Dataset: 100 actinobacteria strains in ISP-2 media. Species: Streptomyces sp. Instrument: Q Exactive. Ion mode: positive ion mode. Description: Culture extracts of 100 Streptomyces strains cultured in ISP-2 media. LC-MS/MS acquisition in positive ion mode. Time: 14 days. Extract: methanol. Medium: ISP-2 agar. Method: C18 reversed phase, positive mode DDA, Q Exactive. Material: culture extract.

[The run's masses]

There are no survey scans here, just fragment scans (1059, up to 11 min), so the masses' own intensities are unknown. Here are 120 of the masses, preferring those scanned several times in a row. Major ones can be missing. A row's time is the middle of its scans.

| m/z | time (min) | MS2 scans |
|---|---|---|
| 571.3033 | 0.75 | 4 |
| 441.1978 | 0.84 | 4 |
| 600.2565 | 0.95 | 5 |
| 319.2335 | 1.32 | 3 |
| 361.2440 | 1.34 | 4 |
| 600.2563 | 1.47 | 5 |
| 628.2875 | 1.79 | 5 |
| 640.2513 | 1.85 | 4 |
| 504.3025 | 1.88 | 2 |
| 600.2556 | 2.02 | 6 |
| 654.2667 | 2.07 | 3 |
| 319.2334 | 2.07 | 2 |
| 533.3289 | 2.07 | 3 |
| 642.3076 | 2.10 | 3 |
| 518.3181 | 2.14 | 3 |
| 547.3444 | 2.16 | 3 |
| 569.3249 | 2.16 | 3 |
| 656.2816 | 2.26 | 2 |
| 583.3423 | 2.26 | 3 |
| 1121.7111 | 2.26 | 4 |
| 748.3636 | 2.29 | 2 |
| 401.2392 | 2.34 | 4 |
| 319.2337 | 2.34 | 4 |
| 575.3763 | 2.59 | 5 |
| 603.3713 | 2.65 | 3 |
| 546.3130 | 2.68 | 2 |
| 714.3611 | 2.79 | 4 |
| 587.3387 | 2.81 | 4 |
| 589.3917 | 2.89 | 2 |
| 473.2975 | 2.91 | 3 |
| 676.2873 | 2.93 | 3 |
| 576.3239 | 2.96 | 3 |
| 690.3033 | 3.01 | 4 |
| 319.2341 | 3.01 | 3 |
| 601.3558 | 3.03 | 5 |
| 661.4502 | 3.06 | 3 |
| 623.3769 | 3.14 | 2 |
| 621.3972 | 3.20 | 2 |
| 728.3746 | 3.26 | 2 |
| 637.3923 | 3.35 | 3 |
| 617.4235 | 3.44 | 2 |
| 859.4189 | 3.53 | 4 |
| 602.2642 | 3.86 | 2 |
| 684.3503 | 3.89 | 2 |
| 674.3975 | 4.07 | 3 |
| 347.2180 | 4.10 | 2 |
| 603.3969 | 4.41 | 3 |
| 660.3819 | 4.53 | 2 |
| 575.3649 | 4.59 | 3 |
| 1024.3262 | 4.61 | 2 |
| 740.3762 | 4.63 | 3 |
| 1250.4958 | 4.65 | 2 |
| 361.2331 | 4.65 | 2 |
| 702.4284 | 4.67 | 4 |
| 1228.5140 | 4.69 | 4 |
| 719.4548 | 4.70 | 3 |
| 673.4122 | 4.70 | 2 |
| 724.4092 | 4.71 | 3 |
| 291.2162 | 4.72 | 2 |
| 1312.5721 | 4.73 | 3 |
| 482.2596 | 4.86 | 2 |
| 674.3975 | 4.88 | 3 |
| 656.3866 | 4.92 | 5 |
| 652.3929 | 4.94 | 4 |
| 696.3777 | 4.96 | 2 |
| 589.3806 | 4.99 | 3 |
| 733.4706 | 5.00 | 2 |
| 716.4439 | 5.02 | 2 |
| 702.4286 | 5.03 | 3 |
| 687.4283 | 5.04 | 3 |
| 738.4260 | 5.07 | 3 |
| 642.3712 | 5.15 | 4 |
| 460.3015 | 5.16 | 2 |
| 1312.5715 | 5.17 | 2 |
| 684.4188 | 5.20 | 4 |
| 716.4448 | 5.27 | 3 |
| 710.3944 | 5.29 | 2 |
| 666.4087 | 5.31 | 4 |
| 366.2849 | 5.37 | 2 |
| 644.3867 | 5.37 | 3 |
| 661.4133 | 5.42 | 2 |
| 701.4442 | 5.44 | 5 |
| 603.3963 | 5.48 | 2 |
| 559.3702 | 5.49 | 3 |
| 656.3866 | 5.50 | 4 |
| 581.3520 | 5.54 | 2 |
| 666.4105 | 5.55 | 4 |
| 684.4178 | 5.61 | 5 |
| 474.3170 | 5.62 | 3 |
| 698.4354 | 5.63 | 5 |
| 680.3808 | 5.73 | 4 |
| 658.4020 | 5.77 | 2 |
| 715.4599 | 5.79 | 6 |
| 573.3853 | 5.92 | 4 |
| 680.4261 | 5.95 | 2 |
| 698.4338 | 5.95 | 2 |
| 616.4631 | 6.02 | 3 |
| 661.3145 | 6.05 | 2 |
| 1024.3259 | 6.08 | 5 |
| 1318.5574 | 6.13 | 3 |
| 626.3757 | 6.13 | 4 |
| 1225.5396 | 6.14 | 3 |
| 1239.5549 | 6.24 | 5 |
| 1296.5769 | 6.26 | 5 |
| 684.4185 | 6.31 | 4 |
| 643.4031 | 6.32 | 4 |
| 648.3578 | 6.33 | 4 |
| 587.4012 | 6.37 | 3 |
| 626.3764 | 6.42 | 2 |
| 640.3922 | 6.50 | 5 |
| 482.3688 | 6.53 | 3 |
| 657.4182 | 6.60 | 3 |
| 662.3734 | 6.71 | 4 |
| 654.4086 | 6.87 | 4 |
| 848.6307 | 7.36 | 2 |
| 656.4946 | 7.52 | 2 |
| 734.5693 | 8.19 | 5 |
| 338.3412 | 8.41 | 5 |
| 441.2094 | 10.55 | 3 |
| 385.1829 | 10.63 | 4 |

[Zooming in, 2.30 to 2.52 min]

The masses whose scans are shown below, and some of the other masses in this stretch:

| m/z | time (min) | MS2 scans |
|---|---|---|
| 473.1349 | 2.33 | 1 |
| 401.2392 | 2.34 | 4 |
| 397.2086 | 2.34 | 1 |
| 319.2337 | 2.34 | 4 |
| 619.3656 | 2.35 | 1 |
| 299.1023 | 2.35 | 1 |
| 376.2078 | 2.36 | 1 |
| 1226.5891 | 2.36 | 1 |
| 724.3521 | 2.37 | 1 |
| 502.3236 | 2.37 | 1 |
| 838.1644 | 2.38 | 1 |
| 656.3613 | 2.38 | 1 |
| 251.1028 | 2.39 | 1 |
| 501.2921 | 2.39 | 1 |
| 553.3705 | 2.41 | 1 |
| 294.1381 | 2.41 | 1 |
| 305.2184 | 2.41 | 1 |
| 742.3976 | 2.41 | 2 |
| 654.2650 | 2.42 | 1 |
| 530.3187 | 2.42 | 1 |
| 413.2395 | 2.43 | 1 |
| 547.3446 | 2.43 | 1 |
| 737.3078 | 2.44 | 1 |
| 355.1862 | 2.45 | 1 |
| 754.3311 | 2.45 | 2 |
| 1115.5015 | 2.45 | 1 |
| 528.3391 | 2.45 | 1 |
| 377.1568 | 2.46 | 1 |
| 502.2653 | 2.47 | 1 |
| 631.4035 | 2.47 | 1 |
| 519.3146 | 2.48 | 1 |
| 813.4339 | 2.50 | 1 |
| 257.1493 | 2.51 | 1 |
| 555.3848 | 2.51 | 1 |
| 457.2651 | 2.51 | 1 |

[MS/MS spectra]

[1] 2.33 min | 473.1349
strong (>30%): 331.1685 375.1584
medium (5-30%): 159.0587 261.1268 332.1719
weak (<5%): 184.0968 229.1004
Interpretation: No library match. Ranked ion formulas (unconfirmed): C16H30N2O10PS+, score 0.74. If C16H30N2O10PS+: assigned product ions: 375.1584 C16H27N2O6S+, 331.1685 C15H27N2O4S+, 261.1268 C11H21N2O3S+, 229.1004 C10H17N2O2S+, 184.0968 C9H14NO3+, 159.0587 C6H11N2OS+. Losses from the precursor: H3PO4 to 375.1584.

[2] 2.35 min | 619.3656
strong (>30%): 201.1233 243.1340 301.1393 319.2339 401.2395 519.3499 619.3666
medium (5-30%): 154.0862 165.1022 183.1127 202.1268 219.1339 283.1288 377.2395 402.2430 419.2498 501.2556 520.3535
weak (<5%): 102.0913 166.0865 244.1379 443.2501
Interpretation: Likely Desferrioxamine G1, NCCCCCN(O)C(=O)CCC(O)=NCCCCCN(O)C(=O)CCC(O)=NCCCCCN(O)C(=O)CCC(=O)O or a close isomer (C27H50N6O10, [M+H]+). (p = 0.77).
Assigned peaks:
  102.0913 C5H12NO+
  154.0862 C8H12NO2+
  165.1022 C9H13N2O+
  166.0865 C9H12NO2+
  183.1127 C9H15N2O2+
  219.1339 C9H19N2O4+
  243.1340 C11H19N2O4+
  283.1288 C13H19N2O5+
  301.1393 C13H21N2O6+
  319.2339 C14H31N4O4+
  377.2395 C16H33N4O6+
  419.2498 C18H35N4O7+
  443.2501 C20H35N4O7+ (C7H16N2O3 lost)
  501.2556 C22H37N4O9+ (C5H14N2O lost)
  519.3499 C23H47N6O7+ (C4H4O3 lost)
  619.3666 C27H51N6O10+ (precursor)
Ranked candidates for C27H50N6O10 [M+H]+:
  0.47 Desferrioxamine G1, NCCCCCN(O)C(=O)CCC(O)=NCCCCCN(O)C(=O)CCC(O)=NCCCCCN(O)C(=O)CCC(=O)O
  0.53 something else

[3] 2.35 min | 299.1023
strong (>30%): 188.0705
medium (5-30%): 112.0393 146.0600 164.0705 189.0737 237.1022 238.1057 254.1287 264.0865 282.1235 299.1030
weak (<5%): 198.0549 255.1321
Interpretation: Best ion formula, uncertain: C16H15N2O4+. (p = 0.60).
Assigned peaks:
  112.0393 C5H6NO2+ (C11H9NO2 lost)
  146.0600 C9H8NO+ (C7H7NO3 lost)
  164.0705 C9H10NO2+ (C7H5NO2 lost)
  188.0705 C11H10NO2+ (C5H5NO2 lost)
  198.0549 C12H8NO2+ (C4H7NO2 lost)
  237.1022 C15H13N2O+ (CH2O3 lost)
  299.1030 C16H15N2O4+ (precursor)

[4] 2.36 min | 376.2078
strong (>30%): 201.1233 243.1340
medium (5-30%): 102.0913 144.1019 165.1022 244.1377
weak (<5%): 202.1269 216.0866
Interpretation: Likely formula C16H29N3O7 ([M+H]+, ion C16H30N3O7+). (p = 0.95).
Assigned peaks:
  102.0913 C5H12NO+
  144.1019 C7H14NO2+
  165.1022 C9H13N2O+
  216.0866 C9H14NO5+ (C7H16N2O2 lost)
  243.1340 C11H19N2O4+ (C5H11NO3 lost)
Ranked candidates for C16H29N3O7 [M+H]+:
  0.22 CC(=O)N(O)CCCCCNC(=O)CCC(=O)N(O)CCCCC(=O)O (in silico)
  0.78 something else

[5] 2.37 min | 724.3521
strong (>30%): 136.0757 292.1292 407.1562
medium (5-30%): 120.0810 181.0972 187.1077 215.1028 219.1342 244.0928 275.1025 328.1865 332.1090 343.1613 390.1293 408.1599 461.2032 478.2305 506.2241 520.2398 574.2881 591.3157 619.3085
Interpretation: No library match. No confident formula. By mass alone: 136.0757 C8H10NO+, 120.0810 C8H10N+. Commonly read as 136.0757 (tyrosine immonium), though other structures fit.

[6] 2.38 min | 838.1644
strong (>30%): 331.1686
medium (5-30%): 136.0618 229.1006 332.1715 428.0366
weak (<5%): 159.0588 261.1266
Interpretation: Composition C25H43N7O17P3S+; not identified further. (p = 0.95).
Assigned peaks:
  136.0618 C5H6N5+
  159.0588 C6H11N2OS+

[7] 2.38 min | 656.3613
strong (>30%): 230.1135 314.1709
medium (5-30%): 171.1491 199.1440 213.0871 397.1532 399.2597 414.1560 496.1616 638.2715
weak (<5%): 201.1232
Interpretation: Best ion formula, uncertain: C29H50N7O10+. (p = 0.60).
Assigned peaks:
  171.1491 C9H19N2O+
  199.1440 C10H19N2O2+
  213.0871 C9H13N2O4+
  230.1135 C9H16N3O4+
  414.1560 C11H24N7O10+

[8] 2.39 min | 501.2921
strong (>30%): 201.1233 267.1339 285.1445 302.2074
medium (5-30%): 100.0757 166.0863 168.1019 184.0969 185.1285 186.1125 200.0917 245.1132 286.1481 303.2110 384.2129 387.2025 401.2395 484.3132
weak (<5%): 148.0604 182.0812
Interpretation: Best ion formula, uncertain: C23H41N4O8+. (p = 0.58).
Assigned peaks:
  100.0757 C5H10NO+
  148.0604 C5H10NO4+
  166.0863 C9H12NO2+
  168.1019 C9H14NO2+
  182.0812 C9H12NO3+
  184.0969 C9H14NO3+
  185.1285 C9H17N2O2+
  186.1125 C9H16NO3+
  200.0917 C9H14NO4+
  245.1132 C10H17N2O5+
  267.1339 C13H19N2O4+
  285.1445 C13H21N2O5+
  302.2074 C14H28N3O4+ (C9H13NO4 lost)
  384.2129 C18H30N3O6+ (C5H11NO2 lost)
  401.2395 C18H33N4O6+ (C5H8O2 lost)

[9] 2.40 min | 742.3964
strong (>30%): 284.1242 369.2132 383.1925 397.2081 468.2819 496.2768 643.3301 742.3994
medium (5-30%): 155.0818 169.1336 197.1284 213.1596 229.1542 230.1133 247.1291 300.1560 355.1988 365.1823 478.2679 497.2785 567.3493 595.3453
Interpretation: [M+H]+ of C33H55N7O12; a weak lead is CCC(C)C(NC(=O)C(CCC(=O)O)NC(=O)CNC(=O)C1CCCN1C(=O)C(N)C(C)C)C(=O)NC(C(=O)NC(CCC(=O)O)C(=O)O)C(C)C or something close to it. (p = 0.61).
Assigned peaks:
  155.0818 C7H11N2O2+
  169.1336 C9H17N2O+
  197.1284 C10H17N2O2+
  213.1596 C11H21N2O2+
  229.1542 C11H21N2O3+
  230.1133 C9H16N3O4+
  643.3301 C28H47N6O11+ (C5H9NO lost)
  742.3994 C33H56N7O12+ (precursor)

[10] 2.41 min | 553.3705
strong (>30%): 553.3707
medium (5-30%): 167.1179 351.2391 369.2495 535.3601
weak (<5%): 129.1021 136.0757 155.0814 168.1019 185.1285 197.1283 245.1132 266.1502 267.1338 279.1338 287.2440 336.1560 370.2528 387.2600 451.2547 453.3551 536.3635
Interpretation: Likely formula C27H48N6O6 ([M+H]+, ion C27H49N6O6+). (p = 0.86).
Assigned peaks:
  129.1021 C6H13N2O+
  136.0757 C8H10NO+
  155.0814 C7H11N2O2+
  167.1179 C9H15N2O+
  168.1019 C9H14NO2+
  185.1285 C9H17N2O2+
  197.1283 C10H17N2O2+
  245.1132 C10H17N2O5+
  266.1502 C13H20N3O3+
  267.1338 C13H19N2O4+
  279.1338 C14H19N2O4+
  287.2440 C14H31N4O2+
  336.1560 C16H22N3O5+
  351.2391 C18H31N4O3+
  369.2495 C18H33N4O4+ (C9H16N2O2 lost)
  387.2600 C18H35N4O5+ (C9H14N2O lost)
  451.2547 C22H35N4O6+ (C5H14N2 lost)
  453.3551 C23H45N6O3+ (C4H4O3 lost)
  535.3601 C27H47N6O5+ (H2O lost)
  553.3707 C27H49N6O6+ (precursor)
Ranked candidates:
  0.16 O=C1CCC(=O)NCCCCCNC(=O)CCC(=O)NCCCCCNC(=O)CCC(=O)NCCCCCN1 as [M+H]+ (in silico)
  0.05 NCCCCCNC(=O)CCC(=O)NCCCCCNC(=O)CCC(=O)NCCCCCNC(=O)CCC(=O)O as [M+H-H2O]+
  0.79 something else

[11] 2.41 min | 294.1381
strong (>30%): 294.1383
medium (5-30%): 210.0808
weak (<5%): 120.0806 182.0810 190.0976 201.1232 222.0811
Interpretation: Likely formula C13H19N5OS ([M+H]+, ion C13H20N5OS+). (p = 0.73).
Assigned peaks:
  120.0806 C8H10N+ (C5H10N4OS lost)
  190.0976 C10H12N3O+ (C3H8N2S lost)
  210.0808 C8H12N5S+ (C5H8O lost)
  222.0811 C9H12N5S+ (C4H8O lost)
  294.1383 C13H20N5OS+ (precursor)

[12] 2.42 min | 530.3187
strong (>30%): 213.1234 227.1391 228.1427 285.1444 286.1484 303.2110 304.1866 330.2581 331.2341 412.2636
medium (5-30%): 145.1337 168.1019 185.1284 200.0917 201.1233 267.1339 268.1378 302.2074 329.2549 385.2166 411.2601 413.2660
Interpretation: Composition C24H44N5O8+; not identified further. This ion alone may not settle the call. (p = 0.94).
Assigned peaks:
  145.1337 C7H17N2O+
  168.1019 C9H14NO2+
  185.1284 C9H17N2O2+
  200.0917 C9H14NO4+
  213.1234 C10H17N2O3+
  227.1391 C11H19N2O3+
  267.1339 C13H19N2O4+
  285.1444 C13H21N2O5+
  302.2074 C14H28N3O4+
  304.1866 C13H26N3O5+
  329.2549 C16H33N4O3+
  331.2341 C15H31N4O4+ (C9H13NO4 lost)
  411.2601 C20H35N4O5+ (C4H9NO3 lost)
  412.2636 C17H38N3O8+ (C7H6N2 lost)

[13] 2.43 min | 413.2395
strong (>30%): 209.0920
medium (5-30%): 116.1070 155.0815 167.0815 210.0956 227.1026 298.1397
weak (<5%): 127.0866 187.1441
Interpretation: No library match. Ranked ion formulas (unconfirmed): C19H33N4O6+, score 0.32. By mass alone: 167.0815 C8H11N2O2+, 155.0815 C7H11N2O2+, 116.1070 C6H14NO+.

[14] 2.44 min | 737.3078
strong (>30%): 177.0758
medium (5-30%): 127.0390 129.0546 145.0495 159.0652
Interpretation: Best ion formula, uncertain: C29H53O21+. (p = 0.77).
Assigned peaks:
  127.0390 C6H7O3+
  129.0546 C6H9O3+
  145.0495 C6H9O4+
  159.0652 C7H11O4+
  177.0758 C7H13O5+

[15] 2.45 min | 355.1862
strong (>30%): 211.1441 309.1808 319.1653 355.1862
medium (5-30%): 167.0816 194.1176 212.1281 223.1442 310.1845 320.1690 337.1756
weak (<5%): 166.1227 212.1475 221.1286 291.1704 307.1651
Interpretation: [M+H]+ of C17H26N2O6; a weak lead is CC(C)CC1C(=O)N2CCCC2C2(O)OC(C(=O)O)(C(C)C)C(=O)N12 or something close to it. (p = 0.50).
Assigned peaks:
  166.1227 C10H16NO+ (C7H11NO5 lost)
  167.0816 C8H11N2O2+ (C9H16O4 lost)
  194.1176 C11H16NO2+ (C6H11NO4 lost)
  211.1441 C11H19N2O2+ (C6H8O4 lost)
  212.1281 C11H18NO3+ (C6H9NO3 lost)
  221.1286 C12H17N2O2+ (C5H10O4 lost)
  223.1442 C12H19N2O2+ (C5H8O4 lost)
  291.1704 C16H23N2O3+ (CH2O2 + H2O lost)
  307.1651 C16H23N2O4+ (CH4O2 lost)
  309.1808 C16H25N2O4+ (CH2O2 lost)
  319.1653 C17H23N2O4+ (2 H2O lost)
  337.1756 C17H25N2O5+ (H2O lost)
  355.1862 C17H27N2O6+ (precursor)
Ranked candidates for C17H26N2O6 [M+H]+:
  0.27 CC(C)CC1C(=O)N2CCCC2C2(O)OC(C(=O)O)(C(C)C)C(=O)N12
  0.73 something else

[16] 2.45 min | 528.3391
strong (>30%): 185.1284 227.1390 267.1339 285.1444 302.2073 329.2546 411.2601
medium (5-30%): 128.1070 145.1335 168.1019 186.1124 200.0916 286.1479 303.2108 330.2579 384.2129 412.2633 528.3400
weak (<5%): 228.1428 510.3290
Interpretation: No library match. Ranked ion formulas (unconfirmed): C25H46N5O7+, score 0.25. By mass alone: 145.1335 C7H17N2O+, 128.1070 C7H14NO+.

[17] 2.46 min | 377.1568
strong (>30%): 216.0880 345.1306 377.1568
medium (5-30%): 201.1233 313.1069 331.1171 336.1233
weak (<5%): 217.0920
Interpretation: Best ion formula, uncertain: C16H21N6O5+. (p = 0.61).
Assigned peaks:
  216.0880 C10H10N5O+ (C6H11NO4 lost)
  345.1306 C15H17N6O4+ (CH4O lost)
  377.1568 C16H21N6O5+ (precursor)
Ranked candidates for C16H20N6O5 [M+H]+:
  0.49 COC(=O)NC(CCc1c(C)nc2n(C)c3nc[nH]c3c(=O)n12)C(=O)OC
  0.51 something else

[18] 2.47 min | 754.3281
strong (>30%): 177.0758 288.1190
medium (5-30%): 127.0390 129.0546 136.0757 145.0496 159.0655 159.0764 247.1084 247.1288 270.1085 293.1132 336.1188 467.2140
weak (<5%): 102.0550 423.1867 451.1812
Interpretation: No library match. No confident formula. By mass alone: 159.0764 C6H11N2O3+, 136.0757 C8H10NO+, 129.0546 C6H9O3+, 127.0390 C6H7O3+.

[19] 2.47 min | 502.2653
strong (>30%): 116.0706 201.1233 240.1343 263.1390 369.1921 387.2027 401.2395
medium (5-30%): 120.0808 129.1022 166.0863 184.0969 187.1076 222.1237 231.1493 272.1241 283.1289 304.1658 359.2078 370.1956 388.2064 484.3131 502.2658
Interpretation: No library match. Ranked ion formulas (unconfirmed): C25H36N5O6+, score 0.12. By mass alone: 129.1022 C6H13N2O+, 120.0808 C8H10N+, 116.0706 C5H10NO2+. Commonly read as 120.0808 (phenylalanine immonium), though other structures fit.

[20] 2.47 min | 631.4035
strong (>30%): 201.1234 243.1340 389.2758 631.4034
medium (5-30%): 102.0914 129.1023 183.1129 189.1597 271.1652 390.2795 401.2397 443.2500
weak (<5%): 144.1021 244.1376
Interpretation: Likely formula C29H54N6O9 ([M+H]+, ion C29H55N6O9+). (p = 0.97). Likely class: Fatty Acyls.
Assigned peaks:
  102.0914 C5H12NO+
  129.1023 C6H13N2O+
  144.1021 C7H14NO2+
  183.1129 C9H15N2O2+
  189.1597 C9H21N2O2+
  243.1340 C11H19N2O4+
  271.1652 C13H23N2O4+
  389.2758 C18H37N4O5+
  401.2397 C18H33N4O6+
  443.2500 C20H35N4O7+ (C9H20N2O2 lost)
  631.4034 C29H55N6O9+ (precursor)
Ranked candidates for C29H54N6O9 [M+H]+:
  0.44 CC(=O)N(O)CCCCCNC(=O)CCC(=O)N(O)CCCCCNC(=O)CCC(=O)N(O)CCCCCNC(=O)C(C)C
  0.29 CCCC(=O)NCCCCCN(O)C(=O)CCC(=O)NCCCCCN(O)C(=O)CCC(=O)NCCCCCN(O)C(C)=O
  0.27 something else

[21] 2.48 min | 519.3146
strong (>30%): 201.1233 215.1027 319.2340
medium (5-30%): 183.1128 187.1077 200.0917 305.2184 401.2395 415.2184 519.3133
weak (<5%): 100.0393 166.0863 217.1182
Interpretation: Likely formula C22H42N6O8 ([M+H]+, ion C22H43N6O8+). (p = 0.98).
Assigned peaks:
  100.0393 C4H6NO2+
  166.0863 C9H12NO2+
  183.1128 C9H15N2O2+
  187.1077 C8H15N2O3+
  200.0917 C9H14NO4+
  215.1027 C9H15N2O4+
  217.1182 C9H17N2O4+
  305.2184 C13H29N4O4+
  319.2340 C14H31N4O4+
  401.2395 C18H33N4O6+ (C4H10N2O2 lost)
  415.2184 C18H31N4O7+ (C4H12N2O lost)
  519.3133 C22H43N6O8+ (precursor)

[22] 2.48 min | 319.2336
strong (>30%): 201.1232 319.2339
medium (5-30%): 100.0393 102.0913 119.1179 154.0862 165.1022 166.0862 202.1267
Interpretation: Best ion formula, uncertain: C14H31N4O4+. May be an in-source fragment. (p = 0.84).
Assigned peaks:
  100.0393 C4H6NO2+
  102.0913 C5H12NO+
  119.1179 C5H15N2O+
  154.0862 C8H12NO2+
  165.1022 C9H13N2O+
  166.0862 C9H12NO2+
  319.2339 C14H31N4O4+ (precursor)

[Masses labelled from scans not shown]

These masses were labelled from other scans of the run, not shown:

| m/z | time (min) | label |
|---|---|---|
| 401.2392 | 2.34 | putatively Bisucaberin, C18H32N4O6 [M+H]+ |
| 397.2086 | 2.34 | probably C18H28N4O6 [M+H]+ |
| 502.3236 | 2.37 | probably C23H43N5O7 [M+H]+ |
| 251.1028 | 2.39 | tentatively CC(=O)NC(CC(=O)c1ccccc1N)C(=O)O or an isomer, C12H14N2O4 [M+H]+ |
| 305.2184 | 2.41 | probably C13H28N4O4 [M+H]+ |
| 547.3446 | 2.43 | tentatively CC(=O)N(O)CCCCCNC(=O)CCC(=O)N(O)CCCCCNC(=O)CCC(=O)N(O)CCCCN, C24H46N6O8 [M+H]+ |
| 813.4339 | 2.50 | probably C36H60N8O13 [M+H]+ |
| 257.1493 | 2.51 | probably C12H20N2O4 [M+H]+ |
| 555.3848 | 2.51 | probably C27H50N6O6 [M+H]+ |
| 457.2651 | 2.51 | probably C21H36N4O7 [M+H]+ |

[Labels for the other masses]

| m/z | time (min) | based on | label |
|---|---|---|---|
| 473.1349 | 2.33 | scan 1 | unassigned |
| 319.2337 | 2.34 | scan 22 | tentatively C14H31N4O4+ |
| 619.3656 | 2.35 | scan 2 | likely Desferrioxamine G1 or an isomer, C27H50N6O10 [M+H]+ |
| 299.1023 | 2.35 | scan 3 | tentatively C16H15N2O4+ |
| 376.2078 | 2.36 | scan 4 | probably C16H29N3O7 [M+H]+ |
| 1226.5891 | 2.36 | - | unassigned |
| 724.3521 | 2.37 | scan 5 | unassigned |
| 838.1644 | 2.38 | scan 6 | C25H43N7O17P3S+ |
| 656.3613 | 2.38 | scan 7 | tentatively C29H50N7O10+ |
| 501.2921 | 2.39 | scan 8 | tentatively C23H41N4O8+ |
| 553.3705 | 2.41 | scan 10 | probably C27H48N6O6 [M+H]+ |
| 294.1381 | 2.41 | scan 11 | probably C13H19N5OS [M+H]+ |
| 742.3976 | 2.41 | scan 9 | tentatively CCC(C)C(NC(=O)C(CCC(=O)O)NC(=O)CNC(=O)C1CCCN1C(=O)C(N)C(C)C)C(=O)NC(C(=O)NC(CCC(=O)O)C(=O)O)C(C)C or an isomer, C33H55N7O12 [M+H]+ |
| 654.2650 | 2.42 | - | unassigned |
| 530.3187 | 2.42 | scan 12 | probably C24H44N5O8+ |
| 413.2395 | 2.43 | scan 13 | unassigned |
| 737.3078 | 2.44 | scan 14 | tentatively C29H53O21+ |
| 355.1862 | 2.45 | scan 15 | tentatively CC(C)CC1C(=O)N2CCCC2C2(O)OC(C(=O)O)(C(C)C)C(=O)N12 or an isomer, C17H26N2O6 [M+H]+ |
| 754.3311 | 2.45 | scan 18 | unassigned |
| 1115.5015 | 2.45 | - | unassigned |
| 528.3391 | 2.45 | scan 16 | unassigned |
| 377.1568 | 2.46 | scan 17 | tentatively C16H21N6O5+ |
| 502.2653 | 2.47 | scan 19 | unassigned |
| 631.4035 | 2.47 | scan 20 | probably C29H54N6O9 [M+H]+ |
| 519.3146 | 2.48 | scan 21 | probably C22H42N6O8 [M+H]+ |